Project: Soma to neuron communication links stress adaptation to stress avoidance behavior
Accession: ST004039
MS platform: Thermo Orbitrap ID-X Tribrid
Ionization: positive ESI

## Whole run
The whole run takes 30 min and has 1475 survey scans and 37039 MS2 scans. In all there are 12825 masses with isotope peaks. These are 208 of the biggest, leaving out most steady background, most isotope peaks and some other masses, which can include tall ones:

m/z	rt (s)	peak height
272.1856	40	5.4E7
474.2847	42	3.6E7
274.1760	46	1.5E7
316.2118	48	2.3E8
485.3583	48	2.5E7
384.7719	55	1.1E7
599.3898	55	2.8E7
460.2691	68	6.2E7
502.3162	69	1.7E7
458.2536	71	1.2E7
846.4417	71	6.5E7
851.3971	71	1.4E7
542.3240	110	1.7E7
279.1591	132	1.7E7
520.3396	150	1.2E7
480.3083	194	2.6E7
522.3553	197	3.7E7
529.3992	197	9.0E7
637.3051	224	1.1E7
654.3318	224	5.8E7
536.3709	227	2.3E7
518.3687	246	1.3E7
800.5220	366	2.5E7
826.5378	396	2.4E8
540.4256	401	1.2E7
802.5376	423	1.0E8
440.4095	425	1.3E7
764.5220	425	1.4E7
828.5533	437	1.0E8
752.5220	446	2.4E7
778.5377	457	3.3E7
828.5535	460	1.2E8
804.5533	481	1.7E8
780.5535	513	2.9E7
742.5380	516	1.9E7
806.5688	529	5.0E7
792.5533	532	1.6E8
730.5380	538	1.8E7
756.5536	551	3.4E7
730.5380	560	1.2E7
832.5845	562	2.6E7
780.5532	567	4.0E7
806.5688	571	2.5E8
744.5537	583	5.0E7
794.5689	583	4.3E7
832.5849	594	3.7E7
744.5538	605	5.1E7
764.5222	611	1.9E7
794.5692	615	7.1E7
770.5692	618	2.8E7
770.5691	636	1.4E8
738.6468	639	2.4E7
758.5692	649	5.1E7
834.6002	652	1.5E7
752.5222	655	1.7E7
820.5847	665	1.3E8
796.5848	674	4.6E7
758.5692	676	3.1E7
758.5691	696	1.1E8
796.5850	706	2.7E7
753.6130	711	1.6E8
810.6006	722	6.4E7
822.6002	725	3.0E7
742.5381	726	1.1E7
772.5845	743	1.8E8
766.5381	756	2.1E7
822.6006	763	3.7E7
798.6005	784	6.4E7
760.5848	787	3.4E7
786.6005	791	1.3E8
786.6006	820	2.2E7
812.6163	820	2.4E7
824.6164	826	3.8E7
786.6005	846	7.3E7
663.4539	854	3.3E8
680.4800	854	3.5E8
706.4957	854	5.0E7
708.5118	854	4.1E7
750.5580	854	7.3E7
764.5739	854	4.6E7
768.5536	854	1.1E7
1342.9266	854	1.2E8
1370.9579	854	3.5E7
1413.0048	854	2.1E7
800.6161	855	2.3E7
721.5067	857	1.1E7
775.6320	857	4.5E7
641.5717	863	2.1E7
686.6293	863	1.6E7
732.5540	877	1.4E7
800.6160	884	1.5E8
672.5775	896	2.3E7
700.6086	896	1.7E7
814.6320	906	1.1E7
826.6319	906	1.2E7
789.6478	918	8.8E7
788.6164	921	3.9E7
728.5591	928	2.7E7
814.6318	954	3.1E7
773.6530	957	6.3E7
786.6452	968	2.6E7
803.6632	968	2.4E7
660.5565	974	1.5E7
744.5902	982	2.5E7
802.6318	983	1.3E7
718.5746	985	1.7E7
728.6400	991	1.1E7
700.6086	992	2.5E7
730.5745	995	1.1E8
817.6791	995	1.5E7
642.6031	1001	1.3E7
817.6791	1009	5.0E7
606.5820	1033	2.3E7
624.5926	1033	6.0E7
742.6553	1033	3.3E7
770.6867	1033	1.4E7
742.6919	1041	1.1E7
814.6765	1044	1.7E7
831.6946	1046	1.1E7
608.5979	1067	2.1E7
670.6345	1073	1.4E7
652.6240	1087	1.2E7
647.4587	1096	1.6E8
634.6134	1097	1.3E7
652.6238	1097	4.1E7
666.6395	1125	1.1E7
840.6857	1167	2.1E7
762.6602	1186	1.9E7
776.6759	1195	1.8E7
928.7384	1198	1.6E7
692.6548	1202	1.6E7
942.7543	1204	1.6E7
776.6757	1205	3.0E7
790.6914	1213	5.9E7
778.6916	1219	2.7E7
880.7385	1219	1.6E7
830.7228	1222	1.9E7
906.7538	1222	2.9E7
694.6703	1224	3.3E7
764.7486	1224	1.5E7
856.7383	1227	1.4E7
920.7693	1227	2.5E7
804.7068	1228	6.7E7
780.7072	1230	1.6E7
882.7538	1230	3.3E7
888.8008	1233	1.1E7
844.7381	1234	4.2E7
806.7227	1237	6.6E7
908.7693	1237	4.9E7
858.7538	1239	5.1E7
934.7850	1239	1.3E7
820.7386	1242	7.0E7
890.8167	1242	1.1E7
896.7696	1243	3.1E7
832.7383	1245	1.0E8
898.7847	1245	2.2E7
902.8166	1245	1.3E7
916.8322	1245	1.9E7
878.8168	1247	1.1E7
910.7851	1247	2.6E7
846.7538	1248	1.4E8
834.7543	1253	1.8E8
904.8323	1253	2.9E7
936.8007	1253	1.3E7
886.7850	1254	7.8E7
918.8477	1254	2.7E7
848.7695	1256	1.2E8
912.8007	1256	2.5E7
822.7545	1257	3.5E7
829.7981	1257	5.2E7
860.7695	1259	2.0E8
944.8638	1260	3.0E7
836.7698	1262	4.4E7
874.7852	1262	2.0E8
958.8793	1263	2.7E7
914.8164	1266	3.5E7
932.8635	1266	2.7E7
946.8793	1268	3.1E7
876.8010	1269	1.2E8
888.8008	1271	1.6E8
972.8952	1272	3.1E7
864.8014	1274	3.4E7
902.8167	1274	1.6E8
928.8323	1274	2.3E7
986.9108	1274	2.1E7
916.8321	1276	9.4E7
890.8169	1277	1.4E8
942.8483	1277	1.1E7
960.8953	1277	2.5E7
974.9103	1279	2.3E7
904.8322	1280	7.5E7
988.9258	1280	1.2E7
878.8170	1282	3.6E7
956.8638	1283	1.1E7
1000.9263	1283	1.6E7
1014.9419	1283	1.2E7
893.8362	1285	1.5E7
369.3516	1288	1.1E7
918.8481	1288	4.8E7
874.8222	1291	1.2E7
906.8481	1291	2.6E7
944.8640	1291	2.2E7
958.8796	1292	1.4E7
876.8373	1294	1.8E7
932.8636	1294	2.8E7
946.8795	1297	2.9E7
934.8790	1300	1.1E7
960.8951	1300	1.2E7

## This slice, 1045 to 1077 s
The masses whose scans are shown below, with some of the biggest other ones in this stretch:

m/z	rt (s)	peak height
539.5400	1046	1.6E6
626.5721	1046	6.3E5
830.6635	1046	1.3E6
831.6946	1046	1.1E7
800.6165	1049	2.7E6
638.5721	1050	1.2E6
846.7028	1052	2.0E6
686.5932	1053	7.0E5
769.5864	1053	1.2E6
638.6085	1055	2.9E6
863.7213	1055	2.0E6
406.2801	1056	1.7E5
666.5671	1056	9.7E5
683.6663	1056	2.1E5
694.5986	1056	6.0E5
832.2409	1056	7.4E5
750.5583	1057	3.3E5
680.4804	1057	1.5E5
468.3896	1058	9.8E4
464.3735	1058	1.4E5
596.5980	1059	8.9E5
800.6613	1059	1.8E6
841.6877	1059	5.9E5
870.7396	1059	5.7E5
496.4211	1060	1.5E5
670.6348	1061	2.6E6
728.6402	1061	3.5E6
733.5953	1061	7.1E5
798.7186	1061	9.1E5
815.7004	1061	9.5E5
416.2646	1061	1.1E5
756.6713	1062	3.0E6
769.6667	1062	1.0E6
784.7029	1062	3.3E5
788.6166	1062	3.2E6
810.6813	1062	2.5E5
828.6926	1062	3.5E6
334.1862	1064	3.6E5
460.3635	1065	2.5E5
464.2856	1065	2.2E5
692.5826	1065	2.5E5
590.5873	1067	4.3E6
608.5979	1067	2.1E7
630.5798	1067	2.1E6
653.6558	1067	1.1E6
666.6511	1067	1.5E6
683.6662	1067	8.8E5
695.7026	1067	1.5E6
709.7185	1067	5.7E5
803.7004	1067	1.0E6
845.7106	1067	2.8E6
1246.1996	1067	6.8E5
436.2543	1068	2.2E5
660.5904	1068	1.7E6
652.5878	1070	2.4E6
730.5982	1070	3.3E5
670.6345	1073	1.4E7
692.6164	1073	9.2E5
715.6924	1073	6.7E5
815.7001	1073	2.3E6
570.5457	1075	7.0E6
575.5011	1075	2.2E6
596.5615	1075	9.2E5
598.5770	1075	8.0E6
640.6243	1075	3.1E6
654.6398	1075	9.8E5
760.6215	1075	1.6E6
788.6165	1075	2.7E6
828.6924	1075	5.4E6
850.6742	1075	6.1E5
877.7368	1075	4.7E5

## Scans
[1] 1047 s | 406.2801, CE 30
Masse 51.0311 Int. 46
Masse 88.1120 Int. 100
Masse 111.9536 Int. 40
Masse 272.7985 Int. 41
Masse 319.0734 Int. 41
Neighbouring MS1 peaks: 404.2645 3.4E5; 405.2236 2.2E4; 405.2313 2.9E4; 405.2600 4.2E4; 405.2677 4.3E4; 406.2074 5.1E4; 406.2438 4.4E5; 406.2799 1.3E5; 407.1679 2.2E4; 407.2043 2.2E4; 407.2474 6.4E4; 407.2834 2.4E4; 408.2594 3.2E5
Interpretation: Ion formula probably C20H40NO7+. This scan alone may not settle the call. The spectrum may be mixed.

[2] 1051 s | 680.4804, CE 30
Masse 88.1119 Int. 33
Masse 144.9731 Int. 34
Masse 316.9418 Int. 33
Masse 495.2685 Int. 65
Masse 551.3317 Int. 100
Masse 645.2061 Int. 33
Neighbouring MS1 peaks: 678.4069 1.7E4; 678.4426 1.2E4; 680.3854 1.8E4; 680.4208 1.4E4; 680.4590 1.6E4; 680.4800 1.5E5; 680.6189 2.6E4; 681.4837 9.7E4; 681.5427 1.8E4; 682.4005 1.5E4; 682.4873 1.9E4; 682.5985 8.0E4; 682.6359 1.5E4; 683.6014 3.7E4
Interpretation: Ion formula probably C42H67NO4P+. This scan alone may not settle the call.

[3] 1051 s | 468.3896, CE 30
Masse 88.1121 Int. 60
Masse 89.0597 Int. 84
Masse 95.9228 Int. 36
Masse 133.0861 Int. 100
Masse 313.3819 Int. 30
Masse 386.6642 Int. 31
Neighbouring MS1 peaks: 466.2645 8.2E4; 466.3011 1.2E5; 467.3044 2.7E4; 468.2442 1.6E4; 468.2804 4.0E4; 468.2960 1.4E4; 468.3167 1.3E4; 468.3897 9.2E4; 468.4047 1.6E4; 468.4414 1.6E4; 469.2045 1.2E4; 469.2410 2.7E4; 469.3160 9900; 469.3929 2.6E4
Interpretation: Ion formula probably C24H54NO7+. This scan alone may not settle the call. Estimated probability 0.70. The spectrum may be mixed.

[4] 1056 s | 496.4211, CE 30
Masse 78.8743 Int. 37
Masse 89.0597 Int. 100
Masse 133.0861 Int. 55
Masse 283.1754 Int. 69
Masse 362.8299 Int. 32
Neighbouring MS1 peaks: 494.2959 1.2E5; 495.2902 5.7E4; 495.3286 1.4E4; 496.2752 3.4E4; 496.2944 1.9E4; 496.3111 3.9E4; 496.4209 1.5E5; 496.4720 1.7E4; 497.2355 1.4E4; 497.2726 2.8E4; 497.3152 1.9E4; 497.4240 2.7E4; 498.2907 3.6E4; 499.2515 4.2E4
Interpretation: Ion C26H58NO7+, likely [M+NH4]+ of C26H54O7; structure open. This scan alone may not settle the call. Estimated probability 0.90.
Annotated peaks:
283.1754 C12H27O7+
Possible structures for C26H54O7 [M+NH4]+ (probability):
3,6,9,12,15,18-Hexaoxadotriacontan-1-ol, CCCCCCCCCCCCCCOCCOCCOCCOCCOCCOCCO (0.34)
none of these (0.66)

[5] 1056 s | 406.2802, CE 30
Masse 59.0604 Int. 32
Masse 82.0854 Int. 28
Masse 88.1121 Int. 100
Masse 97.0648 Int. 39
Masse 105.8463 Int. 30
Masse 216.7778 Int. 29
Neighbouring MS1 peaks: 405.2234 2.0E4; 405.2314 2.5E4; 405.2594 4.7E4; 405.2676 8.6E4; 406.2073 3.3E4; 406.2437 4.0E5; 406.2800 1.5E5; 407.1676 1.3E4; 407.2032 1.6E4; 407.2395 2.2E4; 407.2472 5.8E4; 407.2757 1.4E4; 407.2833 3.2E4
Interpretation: Ion formula probably C20H40NO7+. This scan alone may not settle the call. Estimated probability 0.71. The spectrum may be mixed.
Annotated peaks:
88.1121 C5H14N+
97.0648 C6H9O+

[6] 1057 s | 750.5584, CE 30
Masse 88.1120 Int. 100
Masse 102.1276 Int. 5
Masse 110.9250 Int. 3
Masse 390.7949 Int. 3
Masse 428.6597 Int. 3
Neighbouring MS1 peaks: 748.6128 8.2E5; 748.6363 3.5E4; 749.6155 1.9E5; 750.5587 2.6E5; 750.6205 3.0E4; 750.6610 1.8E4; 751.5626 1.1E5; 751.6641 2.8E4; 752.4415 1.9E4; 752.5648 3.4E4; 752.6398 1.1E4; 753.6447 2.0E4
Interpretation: Small ions: 102.1276 C6H16N+, 88.1120 C5H14N+. Ranked ion formulas (unconfirmed): C47H77NO4P+ 0.28. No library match.

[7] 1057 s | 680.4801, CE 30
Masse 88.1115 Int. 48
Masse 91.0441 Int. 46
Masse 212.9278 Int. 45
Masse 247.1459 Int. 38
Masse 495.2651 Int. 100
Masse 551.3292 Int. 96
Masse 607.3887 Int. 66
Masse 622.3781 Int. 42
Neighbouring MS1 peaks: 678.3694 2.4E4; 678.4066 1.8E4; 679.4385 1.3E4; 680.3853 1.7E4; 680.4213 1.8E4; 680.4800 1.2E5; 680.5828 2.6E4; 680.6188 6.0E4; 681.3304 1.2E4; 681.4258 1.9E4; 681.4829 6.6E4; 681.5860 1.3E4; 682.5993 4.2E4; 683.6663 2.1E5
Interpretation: Ion formula probably C42H67NO4P+. Estimated probability 0.57.
Annotated peaks:
247.1459 C12H24O3P+
495.2651 C30H40O4P+
551.3292 C34H48O4P+
607.3887 C38H56O4P+ loss of C4H11N

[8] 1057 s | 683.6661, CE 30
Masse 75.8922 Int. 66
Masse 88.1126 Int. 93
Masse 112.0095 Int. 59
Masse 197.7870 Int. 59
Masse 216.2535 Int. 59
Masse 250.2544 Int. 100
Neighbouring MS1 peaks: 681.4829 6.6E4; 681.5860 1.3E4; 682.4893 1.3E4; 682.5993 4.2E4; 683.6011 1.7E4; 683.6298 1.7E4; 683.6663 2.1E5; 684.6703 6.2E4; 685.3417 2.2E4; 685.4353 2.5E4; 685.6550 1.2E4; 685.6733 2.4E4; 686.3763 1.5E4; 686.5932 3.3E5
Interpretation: Ion formula probably C42H87N2O4+. This scan alone may not settle the call. Much of the strong signal is not assigned to this ion.

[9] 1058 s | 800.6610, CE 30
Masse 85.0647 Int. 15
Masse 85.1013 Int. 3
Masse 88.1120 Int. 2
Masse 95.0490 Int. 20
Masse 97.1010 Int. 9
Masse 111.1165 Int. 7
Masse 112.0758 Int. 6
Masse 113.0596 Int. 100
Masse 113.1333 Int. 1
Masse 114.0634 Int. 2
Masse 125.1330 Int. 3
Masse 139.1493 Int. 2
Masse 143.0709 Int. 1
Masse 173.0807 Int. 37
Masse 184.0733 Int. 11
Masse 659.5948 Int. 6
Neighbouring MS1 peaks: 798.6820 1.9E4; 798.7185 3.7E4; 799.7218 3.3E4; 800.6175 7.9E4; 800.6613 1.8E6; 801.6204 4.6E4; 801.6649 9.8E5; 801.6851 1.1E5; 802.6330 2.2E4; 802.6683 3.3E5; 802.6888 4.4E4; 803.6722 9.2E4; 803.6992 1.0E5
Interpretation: Small ions: 173.0807 C8H13O4+, 113.0596 C6H9O2+, 112.0758 C6H10NO+, 111.1165 C8H15+, 97.1010 C7H13+, 95.0490 C6H7O+, 85.0647 C5H9O+. Formula: undetermined. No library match.

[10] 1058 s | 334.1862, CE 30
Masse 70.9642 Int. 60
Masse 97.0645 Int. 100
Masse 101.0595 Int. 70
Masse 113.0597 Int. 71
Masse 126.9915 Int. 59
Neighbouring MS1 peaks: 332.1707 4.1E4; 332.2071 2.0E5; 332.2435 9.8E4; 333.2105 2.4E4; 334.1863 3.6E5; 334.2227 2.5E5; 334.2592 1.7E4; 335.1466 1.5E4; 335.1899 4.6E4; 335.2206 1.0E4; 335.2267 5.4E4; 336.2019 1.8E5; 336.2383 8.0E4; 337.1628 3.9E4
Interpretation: Ion formula probably C15H28NO7+. This scan alone may not settle the call. Estimated probability 0.89.
Annotated peaks:
97.0645 C6H9O+
101.0595 C5H9O2+
113.0597 C6H9O2+

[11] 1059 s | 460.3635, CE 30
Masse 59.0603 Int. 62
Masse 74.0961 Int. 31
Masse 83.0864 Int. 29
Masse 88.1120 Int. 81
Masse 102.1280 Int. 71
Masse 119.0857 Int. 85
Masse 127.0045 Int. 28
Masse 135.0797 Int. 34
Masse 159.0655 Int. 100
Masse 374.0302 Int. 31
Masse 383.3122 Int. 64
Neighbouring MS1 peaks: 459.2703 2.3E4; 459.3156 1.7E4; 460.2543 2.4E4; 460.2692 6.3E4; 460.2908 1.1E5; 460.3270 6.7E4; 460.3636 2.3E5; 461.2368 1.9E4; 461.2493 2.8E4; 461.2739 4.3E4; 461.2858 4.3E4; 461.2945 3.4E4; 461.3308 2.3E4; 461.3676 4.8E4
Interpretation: Ion formula probably C25H50NO6+. Estimated probability 0.80. The spectrum may be mixed.
Annotated peaks:
83.0864 C6H11+
119.0857 C9H11+
135.0797 C9H11O+
159.0655 C7H11O4+

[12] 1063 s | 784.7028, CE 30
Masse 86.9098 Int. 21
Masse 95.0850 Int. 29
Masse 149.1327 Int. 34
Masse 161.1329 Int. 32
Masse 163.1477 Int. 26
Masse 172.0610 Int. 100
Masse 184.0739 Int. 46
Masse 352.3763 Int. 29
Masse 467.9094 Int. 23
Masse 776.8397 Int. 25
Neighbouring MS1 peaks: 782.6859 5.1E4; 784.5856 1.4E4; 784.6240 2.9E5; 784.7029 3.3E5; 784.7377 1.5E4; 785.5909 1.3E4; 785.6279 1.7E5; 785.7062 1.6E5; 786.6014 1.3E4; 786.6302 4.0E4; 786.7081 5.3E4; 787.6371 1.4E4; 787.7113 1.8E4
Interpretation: Small ions: 163.1477 C12H19+, 149.1327 C11H17+, 95.0850 C7H11+. Formula: undetermined. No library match.

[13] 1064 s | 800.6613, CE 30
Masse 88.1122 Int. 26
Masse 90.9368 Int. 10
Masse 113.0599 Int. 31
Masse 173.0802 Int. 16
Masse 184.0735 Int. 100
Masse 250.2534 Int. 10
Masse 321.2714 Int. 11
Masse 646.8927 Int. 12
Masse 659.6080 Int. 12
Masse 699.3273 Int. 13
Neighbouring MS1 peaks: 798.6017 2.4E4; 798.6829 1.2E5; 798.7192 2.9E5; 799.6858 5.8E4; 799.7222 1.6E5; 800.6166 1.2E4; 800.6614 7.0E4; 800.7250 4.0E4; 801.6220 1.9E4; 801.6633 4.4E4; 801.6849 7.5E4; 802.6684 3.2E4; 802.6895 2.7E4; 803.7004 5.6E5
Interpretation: Small ions: 113.0599 C6H9O2+, 88.1122 C5H14N+. Formula: undetermined. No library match.

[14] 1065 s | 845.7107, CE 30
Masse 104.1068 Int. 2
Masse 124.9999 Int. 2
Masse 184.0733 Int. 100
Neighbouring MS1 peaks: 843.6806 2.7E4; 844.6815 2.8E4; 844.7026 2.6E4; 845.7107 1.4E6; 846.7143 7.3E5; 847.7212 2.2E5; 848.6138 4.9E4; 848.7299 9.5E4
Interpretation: Ion formula probably C48H98N2O7P+. Estimated probability 0.71.
Annotated peaks:
184.0733 C5H15NO4P+

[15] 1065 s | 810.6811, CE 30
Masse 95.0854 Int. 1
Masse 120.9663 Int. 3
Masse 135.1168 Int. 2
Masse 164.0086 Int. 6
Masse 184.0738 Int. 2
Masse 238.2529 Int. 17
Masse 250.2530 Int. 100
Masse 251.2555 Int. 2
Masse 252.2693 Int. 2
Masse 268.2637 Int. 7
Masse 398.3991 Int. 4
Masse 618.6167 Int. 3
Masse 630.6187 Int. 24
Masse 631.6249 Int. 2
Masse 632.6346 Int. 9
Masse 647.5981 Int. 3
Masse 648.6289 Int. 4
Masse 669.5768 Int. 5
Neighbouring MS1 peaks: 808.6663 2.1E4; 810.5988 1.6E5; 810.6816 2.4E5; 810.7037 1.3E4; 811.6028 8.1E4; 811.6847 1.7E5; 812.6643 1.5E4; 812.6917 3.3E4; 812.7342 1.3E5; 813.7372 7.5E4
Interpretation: A weak lead: HexCer 42:2;O2, C48H91NO8, [M+H]+. Estimated probability 0.54.
Annotated peaks:
238.2529 C16H32N+
250.2530 C17H32N+
268.2637 C17H34NO+
630.6187 C42H80NO2+
632.6346 C42H82NO2+
648.6289 C42H82NO3+

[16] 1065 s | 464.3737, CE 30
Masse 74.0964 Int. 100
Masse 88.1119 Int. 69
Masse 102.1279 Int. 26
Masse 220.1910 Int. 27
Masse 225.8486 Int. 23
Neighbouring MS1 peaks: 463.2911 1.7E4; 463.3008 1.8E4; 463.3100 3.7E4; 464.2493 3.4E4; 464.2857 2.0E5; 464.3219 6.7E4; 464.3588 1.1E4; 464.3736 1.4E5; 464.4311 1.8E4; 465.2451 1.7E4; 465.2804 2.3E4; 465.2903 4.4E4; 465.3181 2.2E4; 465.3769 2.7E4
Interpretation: Ion formula probably C28H50NO4+. Estimated probability 0.59. The spectrum may be mixed.
Annotated peaks:
74.0964 C4H12N+
88.1119 C5H14N+
102.1279 C6H16N+
220.1910 C11H26NO3+

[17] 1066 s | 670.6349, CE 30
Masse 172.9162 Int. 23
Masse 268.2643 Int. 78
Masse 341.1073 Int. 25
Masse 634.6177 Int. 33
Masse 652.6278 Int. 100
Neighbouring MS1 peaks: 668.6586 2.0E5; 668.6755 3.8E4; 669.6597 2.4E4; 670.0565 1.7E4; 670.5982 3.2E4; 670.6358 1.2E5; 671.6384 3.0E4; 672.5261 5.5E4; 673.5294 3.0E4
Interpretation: Ion formula probably C41H84NO5+.

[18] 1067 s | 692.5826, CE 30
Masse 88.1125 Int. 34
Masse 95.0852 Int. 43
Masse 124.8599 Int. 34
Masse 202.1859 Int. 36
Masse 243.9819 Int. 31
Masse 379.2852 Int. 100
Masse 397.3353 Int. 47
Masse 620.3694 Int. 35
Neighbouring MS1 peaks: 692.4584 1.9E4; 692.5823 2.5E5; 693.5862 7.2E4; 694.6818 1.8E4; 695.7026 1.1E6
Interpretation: Composition C42H78NO6+; not identified further. This scan alone may not settle the call. Much of the strong signal is not assigned to this ion.

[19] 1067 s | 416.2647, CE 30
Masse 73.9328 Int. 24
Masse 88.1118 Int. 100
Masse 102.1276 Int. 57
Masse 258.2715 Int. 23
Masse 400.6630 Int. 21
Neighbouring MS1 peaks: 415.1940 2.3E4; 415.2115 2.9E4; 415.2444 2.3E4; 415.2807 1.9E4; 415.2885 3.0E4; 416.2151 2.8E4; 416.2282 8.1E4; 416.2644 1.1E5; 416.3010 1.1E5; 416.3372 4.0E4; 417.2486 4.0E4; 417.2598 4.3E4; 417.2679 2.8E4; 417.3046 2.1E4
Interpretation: Small ions: 102.1276 C6H16N+, 88.1118 C5H14N+. Formula: undetermined. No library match. The spectrum may be mixed.

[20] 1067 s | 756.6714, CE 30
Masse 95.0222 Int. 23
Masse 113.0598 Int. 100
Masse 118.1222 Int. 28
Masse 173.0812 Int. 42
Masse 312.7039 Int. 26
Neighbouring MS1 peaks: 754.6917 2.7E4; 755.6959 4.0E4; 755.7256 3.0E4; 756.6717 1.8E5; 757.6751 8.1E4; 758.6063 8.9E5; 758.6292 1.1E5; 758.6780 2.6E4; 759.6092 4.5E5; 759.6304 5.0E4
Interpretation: Ion formula probably C45H90NO7+. This scan alone may not settle the call. Estimated probability 0.69.
Annotated peaks:
113.0598 C6H9O2+
173.0812 C8H13O4+

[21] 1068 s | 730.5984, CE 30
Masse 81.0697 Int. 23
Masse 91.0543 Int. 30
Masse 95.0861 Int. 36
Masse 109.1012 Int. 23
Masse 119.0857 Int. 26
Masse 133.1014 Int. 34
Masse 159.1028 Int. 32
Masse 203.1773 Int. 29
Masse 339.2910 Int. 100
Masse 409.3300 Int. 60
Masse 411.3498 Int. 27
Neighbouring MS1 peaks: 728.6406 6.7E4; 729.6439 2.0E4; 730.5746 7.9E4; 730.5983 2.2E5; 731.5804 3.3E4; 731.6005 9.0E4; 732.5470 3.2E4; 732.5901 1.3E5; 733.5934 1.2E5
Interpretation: Ion formula probably C45H80NO6+. Estimated probability 0.62.
Annotated peaks:
81.0697 C6H9+
91.0543 C7H7+
95.0861 C7H11+
109.1012 C8H13+
119.0857 C9H11+
133.1014 C10H13+
339.2910 C24H37N+•
409.3300 C25H45O4+
411.3498 C28H45NO+•

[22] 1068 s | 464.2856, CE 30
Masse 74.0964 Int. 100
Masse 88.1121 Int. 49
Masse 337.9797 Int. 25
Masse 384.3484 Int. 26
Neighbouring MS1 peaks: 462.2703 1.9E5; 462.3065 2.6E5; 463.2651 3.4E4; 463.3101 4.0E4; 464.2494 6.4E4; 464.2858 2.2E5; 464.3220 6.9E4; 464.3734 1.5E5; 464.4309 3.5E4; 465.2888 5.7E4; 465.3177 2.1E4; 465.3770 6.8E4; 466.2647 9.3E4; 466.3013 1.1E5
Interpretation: Ion formula probably C22H42NO9+. This ion alone may not settle the call. Estimated probability 0.65. The spectrum may be mixed.
Annotated peaks:
74.0964 C4H12N+
88.1121 C5H14N+

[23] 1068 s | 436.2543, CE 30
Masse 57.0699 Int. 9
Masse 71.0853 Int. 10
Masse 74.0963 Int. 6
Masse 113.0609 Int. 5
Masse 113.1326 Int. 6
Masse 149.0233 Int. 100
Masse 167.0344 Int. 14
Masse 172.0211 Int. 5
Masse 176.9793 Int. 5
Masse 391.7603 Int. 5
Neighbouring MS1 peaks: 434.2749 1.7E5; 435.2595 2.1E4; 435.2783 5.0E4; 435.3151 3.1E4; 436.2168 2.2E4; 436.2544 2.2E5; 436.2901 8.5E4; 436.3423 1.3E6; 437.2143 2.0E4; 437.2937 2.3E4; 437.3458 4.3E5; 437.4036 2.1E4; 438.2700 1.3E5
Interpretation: Small ions: 113.1326 C8H17+, 74.0963 C4H12N+, 71.0853 C5H11+, 57.0699 C4H9+. Formula: undetermined. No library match. The spectrum may be mixed.

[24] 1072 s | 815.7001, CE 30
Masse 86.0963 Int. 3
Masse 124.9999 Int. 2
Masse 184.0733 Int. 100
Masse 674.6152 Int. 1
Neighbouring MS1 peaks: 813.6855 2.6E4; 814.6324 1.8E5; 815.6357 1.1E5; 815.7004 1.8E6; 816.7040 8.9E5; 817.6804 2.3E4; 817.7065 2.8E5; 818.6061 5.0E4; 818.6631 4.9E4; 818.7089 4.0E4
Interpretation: Lipid SM 42:1;O2 (C47H95N2O6P, [M+H]+); chains and positions are not fixed. Estimated probability 0.92.
Annotated peaks:
184.0733 C5H15NO4P+

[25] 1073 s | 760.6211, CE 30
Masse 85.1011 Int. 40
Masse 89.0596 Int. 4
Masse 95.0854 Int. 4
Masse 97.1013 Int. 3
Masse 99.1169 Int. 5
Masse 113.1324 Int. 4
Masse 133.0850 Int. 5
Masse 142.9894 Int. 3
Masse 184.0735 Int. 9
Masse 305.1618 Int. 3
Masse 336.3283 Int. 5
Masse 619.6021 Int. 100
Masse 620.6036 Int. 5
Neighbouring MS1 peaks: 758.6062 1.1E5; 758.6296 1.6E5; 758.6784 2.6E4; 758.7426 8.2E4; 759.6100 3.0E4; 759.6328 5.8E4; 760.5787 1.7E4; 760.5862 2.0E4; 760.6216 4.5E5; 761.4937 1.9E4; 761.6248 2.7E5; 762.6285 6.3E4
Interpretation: Composition C43H87NO7P+; not identified further. Estimated probability 0.97. Class: Glycerophospholipids.
Annotated peaks:
85.1011 C6H13+
95.0854 C7H11+
99.1169 C7H15+
113.1324 C8H17+
184.0735 C5H15NO4P+
619.6021 C41H79O3+

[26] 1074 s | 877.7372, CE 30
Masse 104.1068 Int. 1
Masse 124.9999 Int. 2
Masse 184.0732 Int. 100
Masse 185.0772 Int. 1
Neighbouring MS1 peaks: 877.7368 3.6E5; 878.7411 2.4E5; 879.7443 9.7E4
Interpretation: Composition C49H102N2O8P+; not identified further. Estimated probability 0.97.
Annotated peaks:
184.0732 C5H15NO4P+

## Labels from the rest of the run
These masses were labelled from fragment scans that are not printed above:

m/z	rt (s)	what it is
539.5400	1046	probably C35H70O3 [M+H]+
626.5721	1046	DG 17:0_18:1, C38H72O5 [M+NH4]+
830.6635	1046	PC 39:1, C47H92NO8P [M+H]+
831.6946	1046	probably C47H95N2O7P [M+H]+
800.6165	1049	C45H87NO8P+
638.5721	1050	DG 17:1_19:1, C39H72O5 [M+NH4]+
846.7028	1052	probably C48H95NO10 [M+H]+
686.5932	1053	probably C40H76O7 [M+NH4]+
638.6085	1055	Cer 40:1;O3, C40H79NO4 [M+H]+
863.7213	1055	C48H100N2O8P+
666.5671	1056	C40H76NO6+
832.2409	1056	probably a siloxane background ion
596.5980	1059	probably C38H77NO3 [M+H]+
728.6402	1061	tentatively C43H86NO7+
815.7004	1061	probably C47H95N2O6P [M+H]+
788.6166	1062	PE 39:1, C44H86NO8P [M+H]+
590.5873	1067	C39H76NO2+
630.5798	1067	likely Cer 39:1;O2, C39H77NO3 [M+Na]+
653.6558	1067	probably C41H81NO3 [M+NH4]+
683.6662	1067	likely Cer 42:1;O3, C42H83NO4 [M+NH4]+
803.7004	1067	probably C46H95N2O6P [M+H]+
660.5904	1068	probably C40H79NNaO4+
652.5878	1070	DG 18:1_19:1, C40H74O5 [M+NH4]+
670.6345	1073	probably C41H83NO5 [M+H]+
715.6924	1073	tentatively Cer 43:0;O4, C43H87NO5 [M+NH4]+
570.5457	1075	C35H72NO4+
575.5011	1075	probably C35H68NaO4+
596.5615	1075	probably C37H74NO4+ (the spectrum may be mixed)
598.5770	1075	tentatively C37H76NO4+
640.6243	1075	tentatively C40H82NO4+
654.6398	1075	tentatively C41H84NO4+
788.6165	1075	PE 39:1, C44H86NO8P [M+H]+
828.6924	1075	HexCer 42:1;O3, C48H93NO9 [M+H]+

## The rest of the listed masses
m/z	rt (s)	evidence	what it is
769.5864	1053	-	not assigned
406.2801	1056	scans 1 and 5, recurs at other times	tentatively C20H40NO7+ (the spectrum may be mixed) (perhaps background, or a peak's tail)
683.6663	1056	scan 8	tentatively C42H87N2O4+ (the spectrum may be mixed)
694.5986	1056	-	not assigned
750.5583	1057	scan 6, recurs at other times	not assigned (perhaps background, or a peak's tail)
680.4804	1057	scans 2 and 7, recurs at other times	tentatively C42H67NO4P+ (perhaps background, or a peak's tail)
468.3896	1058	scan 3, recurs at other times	tentatively C24H54NO7+ (the spectrum may be mixed) (perhaps background, or a peak's tail)
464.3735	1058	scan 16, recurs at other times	tentatively C28H50NO4+ (the spectrum may be mixed) (perhaps background, or a peak's tail)
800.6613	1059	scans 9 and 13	not assigned
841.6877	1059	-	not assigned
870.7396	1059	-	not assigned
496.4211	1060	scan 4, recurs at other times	probably C26H54O7 [M+NH4]+ (perhaps background, or a peak's tail)
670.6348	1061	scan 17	tentatively C41H84NO5+
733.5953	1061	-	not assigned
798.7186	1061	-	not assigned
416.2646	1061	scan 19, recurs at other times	not assigned (perhaps background, or a peak's tail)
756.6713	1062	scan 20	tentatively C45H90NO7+
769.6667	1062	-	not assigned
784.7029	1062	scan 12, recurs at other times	not assigned (perhaps background, or a peak's tail)
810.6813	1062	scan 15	tentatively HexCer 42:2;O2, C48H91NO8 [M+H]+
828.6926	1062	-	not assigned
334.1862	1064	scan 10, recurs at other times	tentatively C15H28NO7+ (perhaps background, or a peak's tail)
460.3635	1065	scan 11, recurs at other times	tentatively C25H50NO6+ (the spectrum may be mixed) (perhaps background, or a peak's tail)
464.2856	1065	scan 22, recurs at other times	tentatively C22H42NO9+ (the spectrum may be mixed) (perhaps background, or a peak's tail)
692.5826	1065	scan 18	probably C42H78NO6+ (the spectrum may be mixed)
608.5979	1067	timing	probably [M+H]+ of the molecule that gives 630.5798 (likely Cer 39:1;O2)
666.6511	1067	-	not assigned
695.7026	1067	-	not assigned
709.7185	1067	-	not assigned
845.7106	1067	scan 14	tentatively C48H98N2O7P+
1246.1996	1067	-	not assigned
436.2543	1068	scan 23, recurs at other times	not assigned (perhaps background, or a peak's tail)
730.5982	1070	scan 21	tentatively C45H80NO6+
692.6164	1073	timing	probably [M+Na]+ of the molecule that gives 670.6345 (C41H83NO5)
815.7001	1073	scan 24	SM 42:1;O2, C47H95N2O6P [M+H]+
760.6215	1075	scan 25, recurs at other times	C43H87NO7P+ (perhaps background, or a peak's tail)
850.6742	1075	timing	probably [M+Na]+ of the molecule that gives 828.6924 (HexCer 42:1;O3)
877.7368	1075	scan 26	C49H102N2O8P+

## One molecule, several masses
- At 1067 s, 2 masses probably come from one molecule, likely Cer 39:1;O2 (C39H77NO3): 630.5798 [M+Na]+ and 608.5979 [M+H]+.
- At 1073 s, 2 masses probably come from one molecule, C41H83NO5: 670.6345 [M+H]+ and 692.6164 [M+Na]+.
- At 1075 s, 2 masses probably come from one molecule, HexCer 42:1;O3 (C48H93NO9): 828.6924 [M+H]+ and 850.6742 [M+Na]+.